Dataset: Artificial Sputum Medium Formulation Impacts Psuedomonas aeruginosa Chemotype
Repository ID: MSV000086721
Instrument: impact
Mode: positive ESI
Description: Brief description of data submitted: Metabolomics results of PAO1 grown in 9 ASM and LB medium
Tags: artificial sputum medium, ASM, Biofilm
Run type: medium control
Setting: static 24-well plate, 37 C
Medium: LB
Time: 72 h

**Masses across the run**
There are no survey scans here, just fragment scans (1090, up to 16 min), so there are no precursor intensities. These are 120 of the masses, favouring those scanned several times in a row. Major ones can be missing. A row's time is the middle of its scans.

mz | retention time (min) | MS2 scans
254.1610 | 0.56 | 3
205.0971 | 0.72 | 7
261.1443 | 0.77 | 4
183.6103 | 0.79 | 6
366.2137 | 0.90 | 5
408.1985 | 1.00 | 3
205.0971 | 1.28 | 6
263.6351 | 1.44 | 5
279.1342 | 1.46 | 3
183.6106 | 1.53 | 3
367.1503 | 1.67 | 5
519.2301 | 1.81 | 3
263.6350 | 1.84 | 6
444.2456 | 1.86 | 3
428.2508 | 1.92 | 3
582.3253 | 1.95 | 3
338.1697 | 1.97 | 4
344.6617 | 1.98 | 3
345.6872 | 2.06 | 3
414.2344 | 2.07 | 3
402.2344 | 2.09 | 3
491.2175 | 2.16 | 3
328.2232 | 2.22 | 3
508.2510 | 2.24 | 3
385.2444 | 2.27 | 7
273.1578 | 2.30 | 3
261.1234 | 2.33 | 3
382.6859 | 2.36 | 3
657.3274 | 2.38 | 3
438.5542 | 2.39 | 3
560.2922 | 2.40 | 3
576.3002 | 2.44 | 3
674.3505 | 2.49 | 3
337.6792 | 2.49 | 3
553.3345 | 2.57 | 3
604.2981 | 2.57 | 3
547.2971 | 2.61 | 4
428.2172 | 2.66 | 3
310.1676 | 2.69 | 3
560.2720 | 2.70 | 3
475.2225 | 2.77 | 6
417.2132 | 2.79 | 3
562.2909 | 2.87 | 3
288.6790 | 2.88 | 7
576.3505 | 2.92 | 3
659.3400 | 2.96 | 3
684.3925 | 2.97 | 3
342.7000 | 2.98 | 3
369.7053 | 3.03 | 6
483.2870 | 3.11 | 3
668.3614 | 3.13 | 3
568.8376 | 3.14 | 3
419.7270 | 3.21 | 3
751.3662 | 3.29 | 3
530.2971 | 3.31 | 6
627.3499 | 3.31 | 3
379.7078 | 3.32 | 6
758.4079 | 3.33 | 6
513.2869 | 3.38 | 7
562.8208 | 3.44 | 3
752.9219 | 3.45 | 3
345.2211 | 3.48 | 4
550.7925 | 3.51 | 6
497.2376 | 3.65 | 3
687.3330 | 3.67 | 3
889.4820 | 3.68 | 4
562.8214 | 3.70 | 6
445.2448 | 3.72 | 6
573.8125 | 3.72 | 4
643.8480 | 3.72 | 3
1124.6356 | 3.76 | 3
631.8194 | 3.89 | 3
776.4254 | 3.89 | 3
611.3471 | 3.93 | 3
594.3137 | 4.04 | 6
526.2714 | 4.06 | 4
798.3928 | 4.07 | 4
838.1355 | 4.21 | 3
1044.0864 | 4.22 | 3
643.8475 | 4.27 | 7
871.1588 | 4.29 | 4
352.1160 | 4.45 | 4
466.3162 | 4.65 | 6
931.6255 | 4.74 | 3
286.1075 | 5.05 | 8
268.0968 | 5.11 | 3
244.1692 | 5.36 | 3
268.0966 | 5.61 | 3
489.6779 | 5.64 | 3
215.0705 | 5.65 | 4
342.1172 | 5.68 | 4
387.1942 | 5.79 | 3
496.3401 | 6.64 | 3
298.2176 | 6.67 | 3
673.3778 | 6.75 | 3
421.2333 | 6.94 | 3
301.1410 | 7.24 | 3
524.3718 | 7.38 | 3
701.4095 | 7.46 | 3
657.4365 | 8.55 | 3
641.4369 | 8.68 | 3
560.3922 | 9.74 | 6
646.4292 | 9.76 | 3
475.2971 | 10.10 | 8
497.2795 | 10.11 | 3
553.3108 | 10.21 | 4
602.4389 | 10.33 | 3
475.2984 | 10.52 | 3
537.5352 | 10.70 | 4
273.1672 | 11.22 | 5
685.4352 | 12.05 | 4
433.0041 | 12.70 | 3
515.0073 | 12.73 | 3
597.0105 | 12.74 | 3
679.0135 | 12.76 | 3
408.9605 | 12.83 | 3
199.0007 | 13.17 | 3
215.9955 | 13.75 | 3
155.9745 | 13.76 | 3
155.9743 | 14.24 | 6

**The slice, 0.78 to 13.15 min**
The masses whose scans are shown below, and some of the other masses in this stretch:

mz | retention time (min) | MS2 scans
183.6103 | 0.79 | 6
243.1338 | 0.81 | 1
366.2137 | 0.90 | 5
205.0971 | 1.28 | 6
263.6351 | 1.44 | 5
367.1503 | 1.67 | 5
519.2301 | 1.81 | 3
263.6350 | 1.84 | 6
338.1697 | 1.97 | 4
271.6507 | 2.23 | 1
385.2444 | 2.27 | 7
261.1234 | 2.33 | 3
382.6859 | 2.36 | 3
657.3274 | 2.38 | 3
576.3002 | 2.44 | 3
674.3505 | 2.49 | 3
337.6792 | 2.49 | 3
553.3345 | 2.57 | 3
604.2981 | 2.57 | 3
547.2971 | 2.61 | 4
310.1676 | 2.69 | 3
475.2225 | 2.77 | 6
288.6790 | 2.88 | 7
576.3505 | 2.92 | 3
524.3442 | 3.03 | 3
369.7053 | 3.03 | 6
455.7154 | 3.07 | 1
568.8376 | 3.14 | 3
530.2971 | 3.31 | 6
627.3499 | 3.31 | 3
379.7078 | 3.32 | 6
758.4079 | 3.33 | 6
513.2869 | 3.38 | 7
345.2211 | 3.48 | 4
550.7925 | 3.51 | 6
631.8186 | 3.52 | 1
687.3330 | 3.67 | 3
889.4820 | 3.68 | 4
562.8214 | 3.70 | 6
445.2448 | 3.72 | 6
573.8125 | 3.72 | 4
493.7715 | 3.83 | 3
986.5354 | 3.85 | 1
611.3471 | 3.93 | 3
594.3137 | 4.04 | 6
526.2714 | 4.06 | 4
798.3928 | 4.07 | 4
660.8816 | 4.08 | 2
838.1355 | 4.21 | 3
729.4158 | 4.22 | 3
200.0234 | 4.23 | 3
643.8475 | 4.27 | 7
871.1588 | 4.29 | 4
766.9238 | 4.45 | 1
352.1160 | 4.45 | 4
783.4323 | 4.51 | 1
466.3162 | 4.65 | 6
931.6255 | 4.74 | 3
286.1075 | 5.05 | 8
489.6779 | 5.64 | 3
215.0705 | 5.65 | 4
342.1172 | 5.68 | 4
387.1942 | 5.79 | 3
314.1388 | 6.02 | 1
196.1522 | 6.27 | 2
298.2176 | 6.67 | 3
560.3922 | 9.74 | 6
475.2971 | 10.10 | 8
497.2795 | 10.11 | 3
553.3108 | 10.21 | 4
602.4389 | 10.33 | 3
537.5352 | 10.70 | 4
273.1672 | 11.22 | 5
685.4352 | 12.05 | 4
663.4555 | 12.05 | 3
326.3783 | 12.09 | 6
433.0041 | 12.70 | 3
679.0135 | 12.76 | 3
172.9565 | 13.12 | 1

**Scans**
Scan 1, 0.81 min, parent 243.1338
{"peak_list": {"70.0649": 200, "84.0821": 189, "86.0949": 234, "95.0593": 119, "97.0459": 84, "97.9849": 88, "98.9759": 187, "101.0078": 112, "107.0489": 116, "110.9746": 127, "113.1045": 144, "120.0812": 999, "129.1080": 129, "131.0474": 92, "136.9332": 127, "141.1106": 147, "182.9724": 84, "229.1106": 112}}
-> Tentative composition C11H19N2O4+.

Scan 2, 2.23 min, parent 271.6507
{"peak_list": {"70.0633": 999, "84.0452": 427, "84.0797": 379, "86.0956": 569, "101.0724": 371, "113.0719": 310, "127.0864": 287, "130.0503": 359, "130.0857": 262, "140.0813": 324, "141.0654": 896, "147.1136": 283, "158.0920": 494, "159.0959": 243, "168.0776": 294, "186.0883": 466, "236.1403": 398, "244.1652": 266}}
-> Unassigned.

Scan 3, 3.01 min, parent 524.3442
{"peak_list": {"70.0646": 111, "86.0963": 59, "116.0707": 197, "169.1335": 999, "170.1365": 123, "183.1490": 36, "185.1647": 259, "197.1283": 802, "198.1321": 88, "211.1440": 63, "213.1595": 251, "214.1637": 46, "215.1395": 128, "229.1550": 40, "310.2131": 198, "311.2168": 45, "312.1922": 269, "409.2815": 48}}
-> [M+H]+ of C26H45N5O6; a weak lead is CC(C)CC(NC(=O)C(N)C(C)C)C(=O)N1CCCC1C(=O)NC(C(=O)N1CCCC1C(=O)O)C(C)C or something close to it. Class: Polypeptides.
Peak formulas, by exact mass: 70.0646 C4H8N+; 86.0963 C5H12N+; 116.0707 C5H10NO2+; 169.1335 C9H17N2O+; 185.1647 C10H21N2O+; 197.1283 C10H17N2O2+; 211.1440 C11H19N2O2+; 213.1595 C11H21N2O2+; 215.1395 C10H19N2O3+; 229.1550 C11H21N2O3+; 310.2131 C16H28N3O3+; 312.1922 C15H26N3O4+; 409.2815 C21H37N4O4+

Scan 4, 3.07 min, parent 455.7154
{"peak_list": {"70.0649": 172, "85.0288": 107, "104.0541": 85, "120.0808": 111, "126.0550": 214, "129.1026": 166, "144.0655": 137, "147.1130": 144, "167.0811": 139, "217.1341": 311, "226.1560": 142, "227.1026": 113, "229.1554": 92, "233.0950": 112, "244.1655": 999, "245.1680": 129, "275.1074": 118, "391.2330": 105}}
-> Fragments with one fitting formula: 147.1130 C6H15N2O2+, 144.0655 C6H10NO3+, 129.1026 C6H13N2O+, 126.0550 C6H8NO2+, 120.0808 C8H10N+, 85.0288 C4H5O2+, 70.0649 C4H8N+. Possible markers: 70.0649 (proline immonium).

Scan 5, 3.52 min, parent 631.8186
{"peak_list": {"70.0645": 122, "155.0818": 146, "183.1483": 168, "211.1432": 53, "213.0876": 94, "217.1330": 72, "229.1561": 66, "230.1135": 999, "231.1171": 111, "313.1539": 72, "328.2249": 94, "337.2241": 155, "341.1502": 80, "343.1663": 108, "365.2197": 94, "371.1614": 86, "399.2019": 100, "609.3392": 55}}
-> Fragments with one fitting formula: 155.0818 C7H11N2O2+, 70.0645 C4H8N+.

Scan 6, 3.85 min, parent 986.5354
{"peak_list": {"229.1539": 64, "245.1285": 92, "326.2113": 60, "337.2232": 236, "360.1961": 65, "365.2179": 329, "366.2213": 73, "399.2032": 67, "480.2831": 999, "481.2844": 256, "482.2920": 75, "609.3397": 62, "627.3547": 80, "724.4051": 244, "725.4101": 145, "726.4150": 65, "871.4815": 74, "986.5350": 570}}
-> [M+H]+ of C51H71N9O11; a weak lead is CCC(C)C(NC(=O)C1CCCN1C(=O)CNC(=O)C1CCCN1C(=O)C(Cc1ccccc1)NC(=O)C1CCCN1C(=O)C(Cc1ccc(O)cc1)NC(=O)C(N)C(C)C)C(=O)N1CCCC1C(=O)O or something close to it. Class: Carboxylic acids and derivatives.
Peak formulas, by exact mass: 229.1539 C11H21N2O3+; 245.1285 C14H17N2O2+; 326.2113 C21H28NO2+; 986.5350 C51H72N9O11+ (precursor)

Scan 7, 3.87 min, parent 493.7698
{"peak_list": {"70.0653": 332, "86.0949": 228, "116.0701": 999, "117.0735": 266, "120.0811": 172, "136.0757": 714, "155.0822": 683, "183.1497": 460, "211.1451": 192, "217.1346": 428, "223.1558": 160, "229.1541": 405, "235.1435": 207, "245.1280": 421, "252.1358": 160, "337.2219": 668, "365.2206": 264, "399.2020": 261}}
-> Fragments with one fitting formula: 136.0757 C8H10NO+, 120.0811 C8H10N+, 116.0701 C5H10NO2+, 70.0653 C4H8N+. Possible markers: 136.0757 (tyrosine immonium), 120.0811 (phenylalanine immonium), 70.0653 (proline immonium).

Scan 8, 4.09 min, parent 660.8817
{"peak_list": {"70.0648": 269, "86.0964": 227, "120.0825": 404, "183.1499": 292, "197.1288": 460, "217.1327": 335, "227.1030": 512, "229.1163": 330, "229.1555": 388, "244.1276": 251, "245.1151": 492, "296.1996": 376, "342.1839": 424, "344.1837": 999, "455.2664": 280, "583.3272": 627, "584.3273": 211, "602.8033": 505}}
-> Fragments with one fitting formula: 86.0964 C5H12N+, 70.0648 C4H8N+. Possible markers: 86.0964 (leucine or isoleucine immonium), 70.0648 (proline immonium).

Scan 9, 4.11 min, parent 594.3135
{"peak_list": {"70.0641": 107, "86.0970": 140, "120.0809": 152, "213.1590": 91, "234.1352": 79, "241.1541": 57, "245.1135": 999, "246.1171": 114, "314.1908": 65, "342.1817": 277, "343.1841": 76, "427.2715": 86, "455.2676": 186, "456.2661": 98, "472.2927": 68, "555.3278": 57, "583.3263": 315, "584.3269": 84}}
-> Fragments with one fitting formula: 120.0809 C8H10N+, 86.0970 C5H12N+. Possible markers: 120.0809 (phenylalanine immonium).

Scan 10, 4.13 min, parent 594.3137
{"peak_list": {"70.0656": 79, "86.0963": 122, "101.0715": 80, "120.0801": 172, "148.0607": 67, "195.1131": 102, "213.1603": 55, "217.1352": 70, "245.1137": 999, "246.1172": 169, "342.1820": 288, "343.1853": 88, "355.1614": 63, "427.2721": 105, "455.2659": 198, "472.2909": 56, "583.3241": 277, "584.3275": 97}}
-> Fragments with one fitting formula: 120.0801 C8H10N+, 101.0715 C4H9N2O+, 86.0963 C5H12N+, 70.0656 C4H8N+. Possible markers: 120.0801 (phenylalanine immonium).

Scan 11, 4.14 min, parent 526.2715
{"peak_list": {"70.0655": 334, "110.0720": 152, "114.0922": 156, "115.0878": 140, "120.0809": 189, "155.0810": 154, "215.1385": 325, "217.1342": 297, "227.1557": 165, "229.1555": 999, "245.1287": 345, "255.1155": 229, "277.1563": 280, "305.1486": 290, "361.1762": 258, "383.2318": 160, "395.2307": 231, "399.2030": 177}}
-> Fragments with one fitting formula: 120.0809 C8H10N+, 70.0655 C4H8N+. Possible markers: 120.0809 (phenylalanine immonium), 70.0655 (proline immonium).

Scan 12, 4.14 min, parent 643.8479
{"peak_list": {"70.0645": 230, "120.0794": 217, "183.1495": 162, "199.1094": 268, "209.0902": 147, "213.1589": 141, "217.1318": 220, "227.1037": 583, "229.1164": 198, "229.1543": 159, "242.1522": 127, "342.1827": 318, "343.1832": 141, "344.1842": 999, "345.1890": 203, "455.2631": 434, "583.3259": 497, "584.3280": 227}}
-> Fragments with one fitting formula: 70.0645 C4H8N+. Possible markers: 70.0645 (proline immonium).

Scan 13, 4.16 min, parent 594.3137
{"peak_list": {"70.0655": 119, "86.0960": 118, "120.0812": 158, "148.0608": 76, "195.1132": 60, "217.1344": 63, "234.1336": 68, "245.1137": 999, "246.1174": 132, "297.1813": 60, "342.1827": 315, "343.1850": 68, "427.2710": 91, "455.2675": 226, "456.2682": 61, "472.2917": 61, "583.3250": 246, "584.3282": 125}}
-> Fragments with one fitting formula: 120.0812 C8H10N+, 86.0960 C5H12N+, 70.0655 C4H8N+. Possible markers: 120.0812 (phenylalanine immonium).

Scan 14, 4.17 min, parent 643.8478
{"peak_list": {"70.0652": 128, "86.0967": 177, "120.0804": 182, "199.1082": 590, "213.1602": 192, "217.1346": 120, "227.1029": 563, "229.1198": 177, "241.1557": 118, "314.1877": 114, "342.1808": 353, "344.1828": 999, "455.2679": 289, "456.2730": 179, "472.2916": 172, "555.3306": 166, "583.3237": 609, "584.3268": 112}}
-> Fragments with one fitting formula: 120.0804 C8H10N+, 86.0967 C5H12N+, 70.0652 C4H8N+. Possible markers: 120.0804 (phenylalanine immonium), 86.0967 (leucine or isoleucine immonium).

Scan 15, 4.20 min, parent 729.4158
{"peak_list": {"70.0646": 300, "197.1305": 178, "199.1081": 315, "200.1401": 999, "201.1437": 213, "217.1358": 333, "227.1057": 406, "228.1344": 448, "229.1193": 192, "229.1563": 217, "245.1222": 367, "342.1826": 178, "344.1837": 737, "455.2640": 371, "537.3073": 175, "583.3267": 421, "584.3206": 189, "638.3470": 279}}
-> Fragments with one fitting formula: 70.0646 C4H8N+. Possible markers: 70.0646 (proline immonium).

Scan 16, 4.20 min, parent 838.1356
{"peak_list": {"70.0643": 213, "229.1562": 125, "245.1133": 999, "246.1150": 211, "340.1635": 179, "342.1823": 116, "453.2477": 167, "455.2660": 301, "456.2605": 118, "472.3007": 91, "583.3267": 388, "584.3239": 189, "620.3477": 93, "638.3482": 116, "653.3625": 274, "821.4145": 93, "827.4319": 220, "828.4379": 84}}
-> Fragments with one fitting formula: 70.0643 C4H8N+. Possible markers: 70.0643 (proline immonium).

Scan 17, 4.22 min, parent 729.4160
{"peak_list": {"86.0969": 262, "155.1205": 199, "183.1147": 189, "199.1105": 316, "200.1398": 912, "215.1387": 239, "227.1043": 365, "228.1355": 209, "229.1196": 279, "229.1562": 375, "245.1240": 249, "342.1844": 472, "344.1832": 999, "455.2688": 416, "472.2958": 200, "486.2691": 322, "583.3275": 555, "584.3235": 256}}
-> Fragments with one fitting formula: 86.0969 C5H12N+. Possible markers: 86.0969 (leucine or isoleucine immonium).

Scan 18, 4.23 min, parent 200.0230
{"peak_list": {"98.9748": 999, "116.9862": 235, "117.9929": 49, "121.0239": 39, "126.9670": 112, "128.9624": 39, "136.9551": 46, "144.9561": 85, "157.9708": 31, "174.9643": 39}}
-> Reads as inorganic or metal-containing ion.

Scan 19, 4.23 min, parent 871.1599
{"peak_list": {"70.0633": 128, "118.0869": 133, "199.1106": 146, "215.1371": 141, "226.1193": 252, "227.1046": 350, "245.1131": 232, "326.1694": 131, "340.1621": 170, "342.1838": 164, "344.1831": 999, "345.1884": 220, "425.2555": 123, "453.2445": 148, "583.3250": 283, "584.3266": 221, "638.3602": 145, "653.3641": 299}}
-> Fragments with one fitting formula: 118.0869 C5H12NO2+.

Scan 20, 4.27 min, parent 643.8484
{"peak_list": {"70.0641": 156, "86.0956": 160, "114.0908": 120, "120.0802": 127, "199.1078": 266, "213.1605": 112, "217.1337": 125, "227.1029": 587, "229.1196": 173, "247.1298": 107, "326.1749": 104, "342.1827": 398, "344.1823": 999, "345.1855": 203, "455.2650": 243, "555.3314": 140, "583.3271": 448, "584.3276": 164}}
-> Fragments with one fitting formula: 120.0802 C8H10N+.

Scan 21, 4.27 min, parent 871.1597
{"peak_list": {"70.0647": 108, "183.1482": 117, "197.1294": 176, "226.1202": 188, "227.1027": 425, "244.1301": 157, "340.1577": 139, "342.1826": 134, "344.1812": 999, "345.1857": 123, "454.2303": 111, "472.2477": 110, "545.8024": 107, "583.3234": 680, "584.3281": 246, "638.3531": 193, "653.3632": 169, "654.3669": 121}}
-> Fragments with one fitting formula: 70.0647 C4H8N+.

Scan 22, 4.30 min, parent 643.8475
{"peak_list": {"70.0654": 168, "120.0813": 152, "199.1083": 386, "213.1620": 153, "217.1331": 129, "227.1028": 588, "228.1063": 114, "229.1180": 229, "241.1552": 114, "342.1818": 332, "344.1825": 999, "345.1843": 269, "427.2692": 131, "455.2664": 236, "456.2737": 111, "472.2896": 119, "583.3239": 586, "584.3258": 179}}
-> Fragments with one fitting formula: 120.0813 C8H10N+, 70.0654 C4H8N+. Possible markers: 120.0813 (phenylalanine immonium), 70.0654 (proline immonium).

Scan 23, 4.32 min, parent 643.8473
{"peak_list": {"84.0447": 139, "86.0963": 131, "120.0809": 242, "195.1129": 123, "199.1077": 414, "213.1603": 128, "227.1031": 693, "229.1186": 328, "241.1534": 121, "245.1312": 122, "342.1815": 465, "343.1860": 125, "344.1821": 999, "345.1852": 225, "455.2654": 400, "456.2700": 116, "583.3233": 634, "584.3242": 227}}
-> Fragments with one fitting formula: 120.0809 C8H10N+, 86.0963 C5H12N+, 84.0447 C4H6NO+. Possible markers: 120.0809 (phenylalanine immonium).

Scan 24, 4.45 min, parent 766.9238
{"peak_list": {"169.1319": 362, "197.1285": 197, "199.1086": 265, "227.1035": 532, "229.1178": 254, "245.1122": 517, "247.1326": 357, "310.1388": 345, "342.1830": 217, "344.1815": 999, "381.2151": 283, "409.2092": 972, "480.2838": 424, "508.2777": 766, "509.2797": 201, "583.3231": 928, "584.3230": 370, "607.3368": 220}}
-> Not annotated.

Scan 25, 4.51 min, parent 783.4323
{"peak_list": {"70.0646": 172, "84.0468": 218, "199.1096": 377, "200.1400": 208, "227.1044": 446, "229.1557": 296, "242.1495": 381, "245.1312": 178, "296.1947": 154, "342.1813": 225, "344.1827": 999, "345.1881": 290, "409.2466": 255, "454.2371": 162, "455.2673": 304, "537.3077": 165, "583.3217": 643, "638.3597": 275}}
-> Fragments with one fitting formula: 70.0646 C4H8N+. Possible markers: 70.0646 (proline immonium).

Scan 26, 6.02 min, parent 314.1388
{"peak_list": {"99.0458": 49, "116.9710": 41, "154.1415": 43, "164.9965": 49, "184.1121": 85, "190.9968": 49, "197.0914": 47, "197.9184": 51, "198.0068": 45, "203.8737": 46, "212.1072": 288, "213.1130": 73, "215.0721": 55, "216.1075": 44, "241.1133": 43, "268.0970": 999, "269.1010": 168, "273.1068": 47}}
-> Tentatively Coumarin 314, CCOC(=O)c1cc2cc3c4c(c2oc1=O)CCCN4CCC3 (C18H19NO4, [M+H]+). A better scan would help confirm this.
Chance of each structure for C18H19NO4 [M+H]+: Coumarin 314, CCOC(=O)c1cc2cc3c4c(c2oc1=O)CCCN4CCC3: 0.54; not listed: 0.46
Peak formulas, by exact mass: 184.1121 C13H14N+; 212.1072 C14H14NO+; 268.0970 C16H14NO3+ (loss of C2H6O)

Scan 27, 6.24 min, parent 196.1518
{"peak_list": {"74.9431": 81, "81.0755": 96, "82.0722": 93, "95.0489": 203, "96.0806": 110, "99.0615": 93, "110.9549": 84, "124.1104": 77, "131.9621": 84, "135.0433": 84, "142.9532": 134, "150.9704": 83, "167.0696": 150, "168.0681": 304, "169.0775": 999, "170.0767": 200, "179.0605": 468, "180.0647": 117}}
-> Unassigned.

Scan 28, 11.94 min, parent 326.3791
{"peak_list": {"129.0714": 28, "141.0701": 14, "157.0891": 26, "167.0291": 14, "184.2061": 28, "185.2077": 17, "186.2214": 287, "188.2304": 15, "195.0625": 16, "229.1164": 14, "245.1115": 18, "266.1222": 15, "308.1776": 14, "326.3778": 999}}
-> Didecyl-dimethylammonium, CCCCCCCCCC[N+](C)(C)CCCCCCCCCC or a close isomer (C22H48N, [M]+). Class: Organonitrogen compounds.
Chance of each structure for C22H48N [M]+: Didecyl-dimethylammonium, CCCCCCCCCC[N+](C)(C)CCCCCCCCCC: 0.47; not listed: 0.53
Peak formulas, by exact mass: 184.2061 C12H26N+; 186.2214 C12H28N+; 326.3778 C22H48N+ (precursor)

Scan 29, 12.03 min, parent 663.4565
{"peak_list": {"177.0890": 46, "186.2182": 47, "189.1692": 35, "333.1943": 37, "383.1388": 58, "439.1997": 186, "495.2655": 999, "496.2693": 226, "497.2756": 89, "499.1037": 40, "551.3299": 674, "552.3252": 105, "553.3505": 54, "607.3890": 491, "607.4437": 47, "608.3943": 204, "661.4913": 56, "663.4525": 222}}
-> C42H63O4P, seen as [M+H]+. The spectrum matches Tris(2,4-di-tert-butylphenyl)phosphate, CC(C)(C)c1ccc(OP(=O)(Oc2ccc(C(C)(C)C)cc2C(C)(C)C)Oc2ccc(C(C)(C)C)cc2C(C)(C)C)c(C(C)(C)C)c1 (MSI level 2). Belongs to Organic phosphoric acids and derivatives.
Peak formulas, by exact mass: 383.1388 C22H24O4P+; 495.2655 C30H40O4P+; 551.3299 C34H48O4P+; 607.3890 C38H56O4P+ (loss of C4H8); 663.4525 C42H64O4P+ (precursor)

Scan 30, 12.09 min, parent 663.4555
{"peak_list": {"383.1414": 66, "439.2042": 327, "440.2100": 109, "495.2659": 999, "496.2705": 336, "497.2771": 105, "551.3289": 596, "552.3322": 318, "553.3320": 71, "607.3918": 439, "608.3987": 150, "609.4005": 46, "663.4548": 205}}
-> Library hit: Tris(2,4-di-tert-butylphenyl)phosphate; C42H63O4P; [M+H]+; CC(C)(C)c1ccc(OP(=O)(Oc2ccc(C(C)(C)C)cc2C(C)(C)C)Oc2ccc(C(C)(C)C)cc2C(C)(C)C)c(C(C)(C)C)c1.
Peak formulas, by exact mass: 383.1414 C22H24O4P+; 439.2042 C26H32O4P+; 495.2659 C30H40O4P+; 551.3289 C34H48O4P+; 607.3918 C38H56O4P+ (loss of C4H8); 608.3987 C38H57O4P+•; 663.4548 C42H64O4P+ (precursor)

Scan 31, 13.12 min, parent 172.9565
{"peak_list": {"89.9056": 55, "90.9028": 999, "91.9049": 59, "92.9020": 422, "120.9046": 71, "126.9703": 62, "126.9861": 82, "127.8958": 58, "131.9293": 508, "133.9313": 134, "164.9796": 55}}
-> Reads as inorganic or metal-containing ion.

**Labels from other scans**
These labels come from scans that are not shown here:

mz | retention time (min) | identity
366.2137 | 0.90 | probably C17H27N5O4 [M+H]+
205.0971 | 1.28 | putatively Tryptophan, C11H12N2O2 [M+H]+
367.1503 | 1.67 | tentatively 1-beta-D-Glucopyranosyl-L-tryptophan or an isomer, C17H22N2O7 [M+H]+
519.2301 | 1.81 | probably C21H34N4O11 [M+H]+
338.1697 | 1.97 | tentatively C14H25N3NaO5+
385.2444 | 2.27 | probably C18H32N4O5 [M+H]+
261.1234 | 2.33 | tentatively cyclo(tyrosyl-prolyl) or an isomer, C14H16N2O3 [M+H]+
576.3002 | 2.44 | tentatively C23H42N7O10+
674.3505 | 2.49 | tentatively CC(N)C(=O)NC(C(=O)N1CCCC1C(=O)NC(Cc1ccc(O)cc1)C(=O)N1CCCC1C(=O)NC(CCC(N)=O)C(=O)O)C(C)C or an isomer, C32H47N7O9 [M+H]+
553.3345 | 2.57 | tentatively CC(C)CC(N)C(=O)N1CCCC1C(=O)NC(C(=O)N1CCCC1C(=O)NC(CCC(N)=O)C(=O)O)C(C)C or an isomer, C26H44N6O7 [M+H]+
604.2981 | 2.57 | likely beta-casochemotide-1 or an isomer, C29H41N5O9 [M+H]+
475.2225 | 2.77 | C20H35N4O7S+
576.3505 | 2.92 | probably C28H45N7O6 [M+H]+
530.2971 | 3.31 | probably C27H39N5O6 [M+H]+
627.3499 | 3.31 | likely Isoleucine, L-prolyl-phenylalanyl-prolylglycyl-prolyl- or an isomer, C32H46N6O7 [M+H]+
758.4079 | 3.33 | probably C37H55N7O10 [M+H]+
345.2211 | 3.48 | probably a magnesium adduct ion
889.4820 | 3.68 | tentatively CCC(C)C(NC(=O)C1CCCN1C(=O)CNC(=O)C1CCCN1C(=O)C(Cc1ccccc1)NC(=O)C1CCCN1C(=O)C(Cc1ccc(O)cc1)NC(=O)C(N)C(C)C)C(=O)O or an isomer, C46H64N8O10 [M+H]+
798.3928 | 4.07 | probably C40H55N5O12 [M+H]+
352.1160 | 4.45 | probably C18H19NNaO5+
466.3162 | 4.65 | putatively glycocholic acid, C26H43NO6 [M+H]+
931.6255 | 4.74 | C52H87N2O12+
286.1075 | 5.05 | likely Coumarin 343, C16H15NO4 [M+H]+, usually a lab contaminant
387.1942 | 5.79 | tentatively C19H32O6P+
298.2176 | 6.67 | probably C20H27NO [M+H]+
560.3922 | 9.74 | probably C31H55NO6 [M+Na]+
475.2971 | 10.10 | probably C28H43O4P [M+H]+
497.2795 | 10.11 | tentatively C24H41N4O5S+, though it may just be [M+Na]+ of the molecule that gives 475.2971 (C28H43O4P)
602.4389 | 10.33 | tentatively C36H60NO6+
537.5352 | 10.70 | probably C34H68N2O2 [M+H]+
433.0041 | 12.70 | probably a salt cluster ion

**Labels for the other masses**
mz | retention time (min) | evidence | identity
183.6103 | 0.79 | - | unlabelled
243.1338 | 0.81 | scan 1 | tentatively C11H19N2O4+
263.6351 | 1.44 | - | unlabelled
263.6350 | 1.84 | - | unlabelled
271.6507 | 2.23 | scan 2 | unlabelled
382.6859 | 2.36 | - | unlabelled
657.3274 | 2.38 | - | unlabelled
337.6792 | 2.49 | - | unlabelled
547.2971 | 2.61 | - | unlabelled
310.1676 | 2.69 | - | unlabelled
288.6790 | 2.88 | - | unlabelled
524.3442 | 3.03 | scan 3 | tentatively CC(C)CC(NC(=O)C(N)C(C)C)C(=O)N1CCCC1C(=O)NC(C(=O)N1CCCC1C(=O)O)C(C)C or an isomer, C26H45N5O6 [M+H]+
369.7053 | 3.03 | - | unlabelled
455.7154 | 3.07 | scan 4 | unlabelled
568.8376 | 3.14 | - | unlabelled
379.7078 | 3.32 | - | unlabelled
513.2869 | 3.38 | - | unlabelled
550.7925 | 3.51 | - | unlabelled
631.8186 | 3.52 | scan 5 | unlabelled
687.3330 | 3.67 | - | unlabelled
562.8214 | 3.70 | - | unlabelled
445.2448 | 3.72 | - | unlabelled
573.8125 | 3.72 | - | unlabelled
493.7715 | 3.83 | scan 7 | unlabelled
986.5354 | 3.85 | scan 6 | tentatively CCC(C)C(NC(=O)C1CCCN1C(=O)CNC(=O)C1CCCN1C(=O)C(Cc1ccccc1)NC(=O)C1CCCN1C(=O)C(Cc1ccc(O)cc1)NC(=O)C(N)C(C)C)C(=O)N1CCCC1C(=O)O or an isomer, C51H71N9O11 [M+H]+
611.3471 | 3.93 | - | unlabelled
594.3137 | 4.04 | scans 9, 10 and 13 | unlabelled
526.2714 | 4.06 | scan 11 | unlabelled
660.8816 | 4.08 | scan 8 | unlabelled
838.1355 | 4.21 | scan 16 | unlabelled
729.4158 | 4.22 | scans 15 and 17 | unlabelled
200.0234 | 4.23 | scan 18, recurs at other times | probably an inorganic or metal-containing ion (perhaps background, or a peak's tail)
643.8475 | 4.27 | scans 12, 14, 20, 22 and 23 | unlabelled
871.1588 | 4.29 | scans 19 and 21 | unlabelled
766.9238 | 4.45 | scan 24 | unlabelled
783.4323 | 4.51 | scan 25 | unlabelled
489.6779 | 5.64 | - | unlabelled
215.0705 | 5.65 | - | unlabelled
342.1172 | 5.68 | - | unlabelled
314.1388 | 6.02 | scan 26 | tentatively Coumarin 314, C18H19NO4 [M+H]+, usually a lab contaminant
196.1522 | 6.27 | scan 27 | unlabelled
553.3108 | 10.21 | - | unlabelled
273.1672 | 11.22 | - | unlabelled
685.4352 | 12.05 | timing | probably [M+Na]+ of the molecule that gives 663.4555 (putatively Tris(2,4-di-tert-butylphenyl)phosphate), usually a lab contaminant
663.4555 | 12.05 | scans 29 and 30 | putatively Tris(2,4-di-tert-butylphenyl)phosphate, C42H63O4P [M+H]+, usually a lab contaminant
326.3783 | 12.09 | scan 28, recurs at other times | Didecyl-dimethylammonium or an isomer, C22H48N [M]+, usually a lab contaminant (perhaps background, or a peak's tail)
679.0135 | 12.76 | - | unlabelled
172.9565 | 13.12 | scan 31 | probably an inorganic or metal-containing ion

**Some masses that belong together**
- At 12.05 min, 2 masses probably come from one molecule, putatively Tris(2,4-di-tert-butylphenyl)phosphate (C42H63O4P), usually a lab contaminant: 663.4555 [M+H]+ and 685.4352 [M+Na]+.